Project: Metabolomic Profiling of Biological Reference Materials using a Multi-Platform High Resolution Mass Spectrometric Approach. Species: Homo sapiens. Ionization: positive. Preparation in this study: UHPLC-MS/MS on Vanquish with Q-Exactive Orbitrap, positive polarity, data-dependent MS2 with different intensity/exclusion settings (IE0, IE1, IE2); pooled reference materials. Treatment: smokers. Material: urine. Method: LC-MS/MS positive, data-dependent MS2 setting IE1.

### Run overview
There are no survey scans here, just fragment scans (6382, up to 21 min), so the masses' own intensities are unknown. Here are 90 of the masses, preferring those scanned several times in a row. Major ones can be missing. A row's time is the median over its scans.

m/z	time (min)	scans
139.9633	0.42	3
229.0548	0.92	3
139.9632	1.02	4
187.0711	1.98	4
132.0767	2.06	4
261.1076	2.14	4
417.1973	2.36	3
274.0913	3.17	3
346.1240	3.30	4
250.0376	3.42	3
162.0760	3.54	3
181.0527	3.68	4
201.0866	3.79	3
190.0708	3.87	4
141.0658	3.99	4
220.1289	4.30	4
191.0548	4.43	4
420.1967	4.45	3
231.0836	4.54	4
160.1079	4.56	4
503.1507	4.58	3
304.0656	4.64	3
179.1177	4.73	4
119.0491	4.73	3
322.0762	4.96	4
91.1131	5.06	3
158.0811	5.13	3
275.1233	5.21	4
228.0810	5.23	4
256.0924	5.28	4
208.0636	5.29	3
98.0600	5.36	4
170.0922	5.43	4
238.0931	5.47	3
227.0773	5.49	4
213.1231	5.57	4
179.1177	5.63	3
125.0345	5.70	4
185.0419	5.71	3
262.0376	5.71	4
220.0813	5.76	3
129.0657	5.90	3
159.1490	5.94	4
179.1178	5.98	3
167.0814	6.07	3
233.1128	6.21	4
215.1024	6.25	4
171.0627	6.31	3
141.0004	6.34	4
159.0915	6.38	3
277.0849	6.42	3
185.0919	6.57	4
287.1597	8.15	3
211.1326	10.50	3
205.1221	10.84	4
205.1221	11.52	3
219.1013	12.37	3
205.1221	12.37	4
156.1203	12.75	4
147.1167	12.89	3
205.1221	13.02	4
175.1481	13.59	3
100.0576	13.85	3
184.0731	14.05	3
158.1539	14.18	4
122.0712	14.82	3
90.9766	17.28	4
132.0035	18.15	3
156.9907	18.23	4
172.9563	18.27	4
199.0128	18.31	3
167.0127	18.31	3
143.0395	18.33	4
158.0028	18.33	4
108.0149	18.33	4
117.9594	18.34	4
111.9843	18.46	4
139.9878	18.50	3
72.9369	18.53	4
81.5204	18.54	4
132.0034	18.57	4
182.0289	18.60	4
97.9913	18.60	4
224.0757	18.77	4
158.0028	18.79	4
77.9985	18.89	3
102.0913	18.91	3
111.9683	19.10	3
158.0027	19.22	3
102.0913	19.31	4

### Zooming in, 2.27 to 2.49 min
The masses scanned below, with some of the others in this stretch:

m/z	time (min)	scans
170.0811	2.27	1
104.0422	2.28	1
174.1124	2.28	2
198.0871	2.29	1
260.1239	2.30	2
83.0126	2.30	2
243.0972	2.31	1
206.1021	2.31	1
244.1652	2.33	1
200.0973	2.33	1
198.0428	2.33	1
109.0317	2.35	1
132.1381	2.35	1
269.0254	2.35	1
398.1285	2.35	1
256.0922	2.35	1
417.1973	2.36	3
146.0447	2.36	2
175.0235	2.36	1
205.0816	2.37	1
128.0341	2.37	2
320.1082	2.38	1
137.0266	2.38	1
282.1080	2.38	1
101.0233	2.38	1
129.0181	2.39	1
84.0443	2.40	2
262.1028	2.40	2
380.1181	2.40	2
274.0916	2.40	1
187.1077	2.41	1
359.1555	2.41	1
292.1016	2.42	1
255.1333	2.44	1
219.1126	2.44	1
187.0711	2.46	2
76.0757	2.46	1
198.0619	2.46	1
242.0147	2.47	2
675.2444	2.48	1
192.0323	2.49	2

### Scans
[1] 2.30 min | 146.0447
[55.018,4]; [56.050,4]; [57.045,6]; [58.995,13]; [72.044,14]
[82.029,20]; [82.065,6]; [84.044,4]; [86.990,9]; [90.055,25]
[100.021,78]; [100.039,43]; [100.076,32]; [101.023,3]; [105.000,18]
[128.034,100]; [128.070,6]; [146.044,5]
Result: The ion is C5H8NO4+.
Peaks: 146.044 C5H8NO4+ (precursor); 128.034 C5H6NO3+; 100.039 C4H6NO2+; 90.055 C3H8NO2+; 84.044 C4H6NO+; 82.029 C4H4NO+; 72.044 C3H6NO+; 55.018 C3H3O+
Candidates for C5H7NO4 [M+H]+, with the chance of each: 2-iminopentanedioic acid, N=C(CCC(=O)O)C(=O)O 0.14; something else 0.86

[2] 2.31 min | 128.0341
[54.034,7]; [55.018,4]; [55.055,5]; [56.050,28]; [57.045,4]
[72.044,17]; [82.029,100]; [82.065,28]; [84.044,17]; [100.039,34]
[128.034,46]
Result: The ion is C5H6NO3+.
Peaks: 128.034 C5H6NO3+ (precursor); 100.039 C4H6NO2+; 84.044 C4H6NO+; 82.029 C4H4NO+; 72.044 C3H6NO+; 56.050 C3H6N+; 55.018 C3H3O+; 54.034 C3H4N+

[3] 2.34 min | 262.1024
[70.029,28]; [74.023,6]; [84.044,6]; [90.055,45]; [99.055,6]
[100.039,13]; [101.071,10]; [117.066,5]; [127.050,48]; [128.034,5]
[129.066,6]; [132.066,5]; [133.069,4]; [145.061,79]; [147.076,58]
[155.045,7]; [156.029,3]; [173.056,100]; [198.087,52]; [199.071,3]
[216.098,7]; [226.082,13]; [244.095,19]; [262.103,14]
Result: C9H16N3O6+; most likely C9H15N3O6 as [M+H]+. No structure assigned.
Peaks: 262.103 C9H16N3O6+ (precursor); 226.082 C9H12N3O4+; 216.098 C8H14N3O4+; 198.087 C8H12N3O3+; 173.056 C6H9N2O4+; 155.045 C6H7N2O3+; 147.076 C5H11N2O3+; 145.061 C5H9N2O3+; 132.066 C5H10NO3+; 129.066 C5H9N2O2+; 128.034 C5H6NO3+; 127.050 C5H7N2O2+; 117.066 C4H9N2O2+; 101.071 C4H9N2O+; 100.039 C4H6NO2+; 99.055 C4H7N2O+; 90.055 C3H8NO2+; 84.044 C4H6NO+; 74.023 C2H4NO2+; 70.029 C3H4NO+
Candidates for C9H15N3O6 [M+H]+, with the chance of each: CC(NC(=O)CNC(=O)CC(N)C(=O)O)C(=O)O (in silico) 0.07; Asp-Gly-Ala, CC(NC(=O)CNC(=O)C(N)CC(=O)O)C(=O)O 0.05; something else 0.88

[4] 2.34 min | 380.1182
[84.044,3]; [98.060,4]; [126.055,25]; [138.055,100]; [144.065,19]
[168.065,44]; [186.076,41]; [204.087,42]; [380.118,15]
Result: The ion is C14H22NO11+.
Peaks: 380.118 C14H22NO11+ (precursor); 204.087 C8H14NO5+; 186.076 C8H12NO4+; 168.065 C8H10NO3+; 144.065 C6H10NO3+; 138.055 C7H8NO2+; 126.055 C6H8NO2+

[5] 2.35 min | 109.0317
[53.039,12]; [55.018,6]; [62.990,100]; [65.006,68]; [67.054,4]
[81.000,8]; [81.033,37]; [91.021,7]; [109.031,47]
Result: C3H9O2S+; most likely C3H8O2S as [M+H]+. No structure assigned.
Peaks: 109.031 C3H9O2S+ (precursor); 91.021 C3H7OS+; 81.000 CH5O2S+; 65.006 CH5OS+; 62.990 CH3OS+; 55.018 C3H3O+

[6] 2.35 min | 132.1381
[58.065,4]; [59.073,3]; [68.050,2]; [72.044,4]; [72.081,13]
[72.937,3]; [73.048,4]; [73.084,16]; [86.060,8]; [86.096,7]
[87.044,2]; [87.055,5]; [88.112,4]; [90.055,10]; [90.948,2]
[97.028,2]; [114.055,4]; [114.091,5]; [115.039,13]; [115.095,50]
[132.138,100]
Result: C7H18NO+; most likely C7H17NO as [M+H]+. No structure assigned.

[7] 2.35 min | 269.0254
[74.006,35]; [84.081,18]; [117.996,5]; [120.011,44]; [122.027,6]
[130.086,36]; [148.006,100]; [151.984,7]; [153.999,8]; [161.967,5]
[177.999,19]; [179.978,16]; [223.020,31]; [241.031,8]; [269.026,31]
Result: C7H13N2O5S2+; most likely C7H12N2O5S2 as [M+H]+. No structure assigned.
Peaks: 269.026 C7H13N2O5S2+ (precursor); 241.031 C6H13N2O4S2+; 223.020 C6H11N2O3S2+; 179.978 C4H6NO3S2+; 177.999 C5H8NO2S2+; 161.967 C4H4NO2S2+; 153.999 C3H8NO2S2+; 151.984 C3H6NO2S2+; 148.006 C4H6NO3S+; 130.086 C6H12NO2+; 122.027 C3H8NO2S+; 120.011 C3H6NO2S+; 117.996 C3H4NO2S+; 84.081 C5H10N+; 74.006 C2H4NS+
Candidates for C7H12N2O5S2 [M+H]+, with the chance of each: NC(CSSCC(NC=O)C(=O)O)C(=O)O (in silico) 0.16; something else 0.84

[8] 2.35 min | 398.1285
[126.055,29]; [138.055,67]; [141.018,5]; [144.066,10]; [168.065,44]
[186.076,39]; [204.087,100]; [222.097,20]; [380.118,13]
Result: [M+H]+ of C14H23NO12; a weak lead is beta-GlcpA-(1->3)-GalpNAc, CC(=O)NC1C(O)OC(CO)C(O)C1OC1OC(C(=O)O)C(O)C(O)C1O or something close to it.
Peaks: 380.118 C14H22NO11+; 222.097 C8H16NO6+; 204.087 C8H14NO5+; 186.076 C8H12NO4+; 168.065 C8H10NO3+; 144.066 C6H10NO3+; 141.018 C6H5O4+; 138.055 C7H8NO2+; 126.055 C6H8NO2+

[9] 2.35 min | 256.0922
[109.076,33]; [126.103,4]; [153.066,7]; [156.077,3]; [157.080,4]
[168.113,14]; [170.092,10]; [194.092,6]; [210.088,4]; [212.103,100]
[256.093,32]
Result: Best ion formula, uncertain: C10H14N3O5+. A better scan would help confirm this.
Peaks: 256.093 C10H14N3O5+ (precursor); 212.103 C9H14N3O3+; 210.088 C9H12N3O3+; 194.092 C9H12N3O2+; 170.092 C7H12N3O2+; 168.113 C8H14N3O+; 153.066 C7H9N2O2+; 109.076 C6H9N2+

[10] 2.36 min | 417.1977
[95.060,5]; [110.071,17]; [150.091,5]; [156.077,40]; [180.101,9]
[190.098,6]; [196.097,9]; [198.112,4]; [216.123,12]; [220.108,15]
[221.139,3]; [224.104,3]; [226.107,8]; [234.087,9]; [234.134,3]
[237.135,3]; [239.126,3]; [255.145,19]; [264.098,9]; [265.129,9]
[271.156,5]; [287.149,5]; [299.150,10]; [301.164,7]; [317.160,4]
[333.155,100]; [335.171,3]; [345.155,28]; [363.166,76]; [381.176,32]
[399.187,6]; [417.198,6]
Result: C17H29N4O8+; most likely C17H28N4O8 as [M+H]+. No structure assigned.
Peaks: 417.198 C17H29N4O8+ (precursor); 399.187 C17H27N4O7+; 381.176 C17H25N4O6+; 363.166 C17H23N4O5+; 301.164 C15H25O6+; 271.156 C15H19N4O+; 255.145 C11H19N4O3+; 226.107 C11H16NO4+; 220.108 C11H14N3O2+; 216.123 C10H18NO4+; 196.097 C10H14NO3+; 190.098 C10H12N3O+; 180.101 C10H14NO2+; 156.077 C6H10N3O2+; 150.091 C9H12NO+; 110.071 C5H8N3+; 95.060 C5H7N2+
Candidates for C17H28N4O8 [M+H]+, with the chance of each: CC(C)C(NCC(=O)C(O)C(O)C(O)CO)C(=O)NC(Cc1cnc[nH]1)C(=O)O (in silico) 0.09; CC(C)C(NCC1(O)OCC(O)C(O)C1O)C(=O)NC(Cc1cnc[nH]1)C(=O)O 0.08; CC(C)C(NCC1(O)OC(CO)C(O)C1O)C(=O)NC(Cc1cnc[nH]1)C(=O)O 0.06; something else 0.77

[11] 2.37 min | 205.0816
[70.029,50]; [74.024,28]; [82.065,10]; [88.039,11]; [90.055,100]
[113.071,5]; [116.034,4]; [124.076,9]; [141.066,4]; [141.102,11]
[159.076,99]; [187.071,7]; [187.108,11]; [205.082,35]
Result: The ion is C7H13N2O5+.
Peaks: 205.082 C7H13N2O5+ (precursor); 187.071 C7H11N2O4+; 159.076 C6H11N2O3+; 141.066 C6H9N2O2+; 116.034 C4H6NO3+; 113.071 C5H9N2O+; 90.055 C3H8NO2+; 88.039 C3H6NO2+; 82.065 C5H8N+; 74.024 C2H4NO2+; 70.029 C3H4NO+

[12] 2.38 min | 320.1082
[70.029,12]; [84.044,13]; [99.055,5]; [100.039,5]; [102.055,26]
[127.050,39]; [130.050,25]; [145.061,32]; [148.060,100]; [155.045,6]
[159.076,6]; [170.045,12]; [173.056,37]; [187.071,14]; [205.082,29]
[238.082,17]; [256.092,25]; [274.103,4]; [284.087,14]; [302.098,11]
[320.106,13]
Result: C11H18N3O8+; most likely C11H17N3O8 as [M+H]+. No structure assigned.
Peaks: 320.106 C11H18N3O8+ (precursor); 302.098 C11H16N3O7+; 284.087 C11H14N3O6+; 274.103 C10H16N3O6+; 256.092 C10H14N3O5+; 238.082 C10H12N3O4+; 205.082 C7H13N2O5+; 187.071 C7H11N2O4+; 173.056 C6H9N2O4+; 170.045 C7H8NO4+; 159.076 C6H11N2O3+; 155.045 C6H7N2O3+; 148.060 C5H10NO4+; 145.061 C5H9N2O3+; 130.050 C5H8NO3+; 127.050 C5H7N2O2+; 102.055 C4H8NO2+; 100.039 C4H6NO2+; 99.055 C4H7N2O+; 84.044 C4H6NO+; 70.029 C3H4NO+
Candidates for C11H17N3O8 [M+H]+, with the chance of each: Asp-Gly-Glu, NC(CC(=O)O)C(=O)NCC(=O)NC(CCC(=O)O)C(=O)O 0.26; NC(CC(=O)NCC(=O)NC(CCC(=O)O)C(=O)O)C(=O)O (in silico) 0.04; something else 0.70

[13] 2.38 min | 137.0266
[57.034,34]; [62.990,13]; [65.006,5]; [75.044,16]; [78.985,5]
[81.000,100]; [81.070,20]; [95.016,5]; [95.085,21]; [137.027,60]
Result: C4H9O3S+; most likely C4H8O3S as [M+H]+. No structure assigned.
Peaks: 137.027 C4H9O3S+ (precursor); 95.016 C2H7O2S+; 81.000 CH5O2S+; 78.985 CH3O2S+; 75.044 C3H7O2+; 65.006 CH5OS+; 62.990 CH3OS+; 57.034 C3H5O+

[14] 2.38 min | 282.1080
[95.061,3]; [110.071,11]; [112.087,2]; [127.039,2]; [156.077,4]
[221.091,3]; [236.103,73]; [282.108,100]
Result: Ion C12H16N3O5+; neutral C12H15N3O5, RDBE 7; structure open.
Peaks: 282.108 C12H16N3O5+ (precursor); 236.103 C11H14N3O3+; 156.077 C6H10N3O2+; 110.071 C5H8N3+; 95.061 C5H7N2+

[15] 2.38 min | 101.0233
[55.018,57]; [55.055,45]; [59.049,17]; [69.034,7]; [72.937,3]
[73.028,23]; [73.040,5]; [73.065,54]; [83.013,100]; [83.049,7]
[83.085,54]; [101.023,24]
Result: Best ion formula, uncertain: C4H5O3+.
Peaks: 101.023 C4H5O3+ (precursor); 83.013 C4H3O2+; 73.028 C3H5O2+; 55.018 C3H3O+

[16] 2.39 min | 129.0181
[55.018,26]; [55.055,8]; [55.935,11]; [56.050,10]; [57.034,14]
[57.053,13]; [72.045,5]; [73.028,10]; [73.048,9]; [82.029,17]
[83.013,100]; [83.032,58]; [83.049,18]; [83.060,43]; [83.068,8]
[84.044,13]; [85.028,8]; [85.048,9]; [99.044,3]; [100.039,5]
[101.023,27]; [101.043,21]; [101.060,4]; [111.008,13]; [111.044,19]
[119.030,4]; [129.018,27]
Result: The ion is C5H5O4+.

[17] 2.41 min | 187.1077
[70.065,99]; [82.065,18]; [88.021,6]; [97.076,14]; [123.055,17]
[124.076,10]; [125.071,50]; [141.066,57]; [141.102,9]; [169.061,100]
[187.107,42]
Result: The ion is C8H15N2O3+.
Peaks: 187.107 C8H15N2O3+ (precursor); 141.102 C7H13N2O+; 141.066 C6H9N2O2+; 125.071 C6H9N2O+; 124.076 C7H10NO+; 123.055 C6H7N2O+; 97.076 C5H9N2+; 82.065 C5H8N+; 70.065 C4H8N+

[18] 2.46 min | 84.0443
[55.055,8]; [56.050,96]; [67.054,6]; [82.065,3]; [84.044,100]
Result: C4H6NO+; most likely C4H5NO as [M+H]+. No structure assigned.
Peaks: 84.044 C4H6NO+ (precursor); 56.050 C3H6N+

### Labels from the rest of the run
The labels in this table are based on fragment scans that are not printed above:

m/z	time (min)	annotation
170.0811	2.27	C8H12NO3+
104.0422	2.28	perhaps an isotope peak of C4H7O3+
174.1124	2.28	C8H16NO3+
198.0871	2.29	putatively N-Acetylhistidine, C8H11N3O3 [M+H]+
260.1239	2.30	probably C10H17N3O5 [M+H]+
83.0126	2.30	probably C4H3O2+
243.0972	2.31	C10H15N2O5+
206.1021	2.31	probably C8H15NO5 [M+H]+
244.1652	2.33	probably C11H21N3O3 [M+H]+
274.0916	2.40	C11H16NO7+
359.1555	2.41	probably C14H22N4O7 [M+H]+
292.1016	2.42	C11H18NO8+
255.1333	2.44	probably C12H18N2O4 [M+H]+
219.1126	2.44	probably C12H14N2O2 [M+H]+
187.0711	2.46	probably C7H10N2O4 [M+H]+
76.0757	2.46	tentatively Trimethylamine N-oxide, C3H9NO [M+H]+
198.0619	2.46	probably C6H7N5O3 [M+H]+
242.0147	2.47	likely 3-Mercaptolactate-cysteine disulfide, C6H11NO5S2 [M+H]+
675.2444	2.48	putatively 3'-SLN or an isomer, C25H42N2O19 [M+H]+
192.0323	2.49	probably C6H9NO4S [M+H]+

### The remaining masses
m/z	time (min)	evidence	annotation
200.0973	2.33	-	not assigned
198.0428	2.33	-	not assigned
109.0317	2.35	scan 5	probably C3H8O2S [M+H]+
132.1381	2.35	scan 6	probably C7H17NO [M+H]+
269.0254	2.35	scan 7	probably C7H12N2O5S2 [M+H]+
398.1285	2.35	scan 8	tentatively beta-GlcpA-(1->3)-GalpNAc or an isomer, C14H23NO12 [M+H]+
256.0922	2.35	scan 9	tentatively C10H14N3O5+
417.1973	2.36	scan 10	probably C17H28N4O8 [M+H]+
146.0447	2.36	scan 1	C5H8NO4+
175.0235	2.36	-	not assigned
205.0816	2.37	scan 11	C7H13N2O5+
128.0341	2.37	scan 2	C5H6NO3+
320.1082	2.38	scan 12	probably C11H17N3O8 [M+H]+
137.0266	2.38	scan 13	probably C4H8O3S [M+H]+
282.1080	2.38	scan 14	C12H16N3O5+
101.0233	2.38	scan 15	tentatively C4H5O3+
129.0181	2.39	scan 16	probably C5H5O4+
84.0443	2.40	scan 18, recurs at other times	probably C4H5NO [M+H]+ (perhaps background, or a peak's tail)
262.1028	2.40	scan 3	probably C9H15N3O6 [M+H]+
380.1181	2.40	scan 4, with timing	probably [M+H-H2O]+ of the molecule that gives 398.1285 (tentatively beta-GlcpA-(1->3)-GalpNAc or an isomer)
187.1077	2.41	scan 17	C8H15N2O3+

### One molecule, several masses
- At 2.35 min, 2 masses probably come from one molecule, tentatively beta-GlcpA-(1->3)-GalpNAc or an isomer (C14H23NO12): 398.1285 [M+H]+ and 380.1181 [M+H-H2O]+.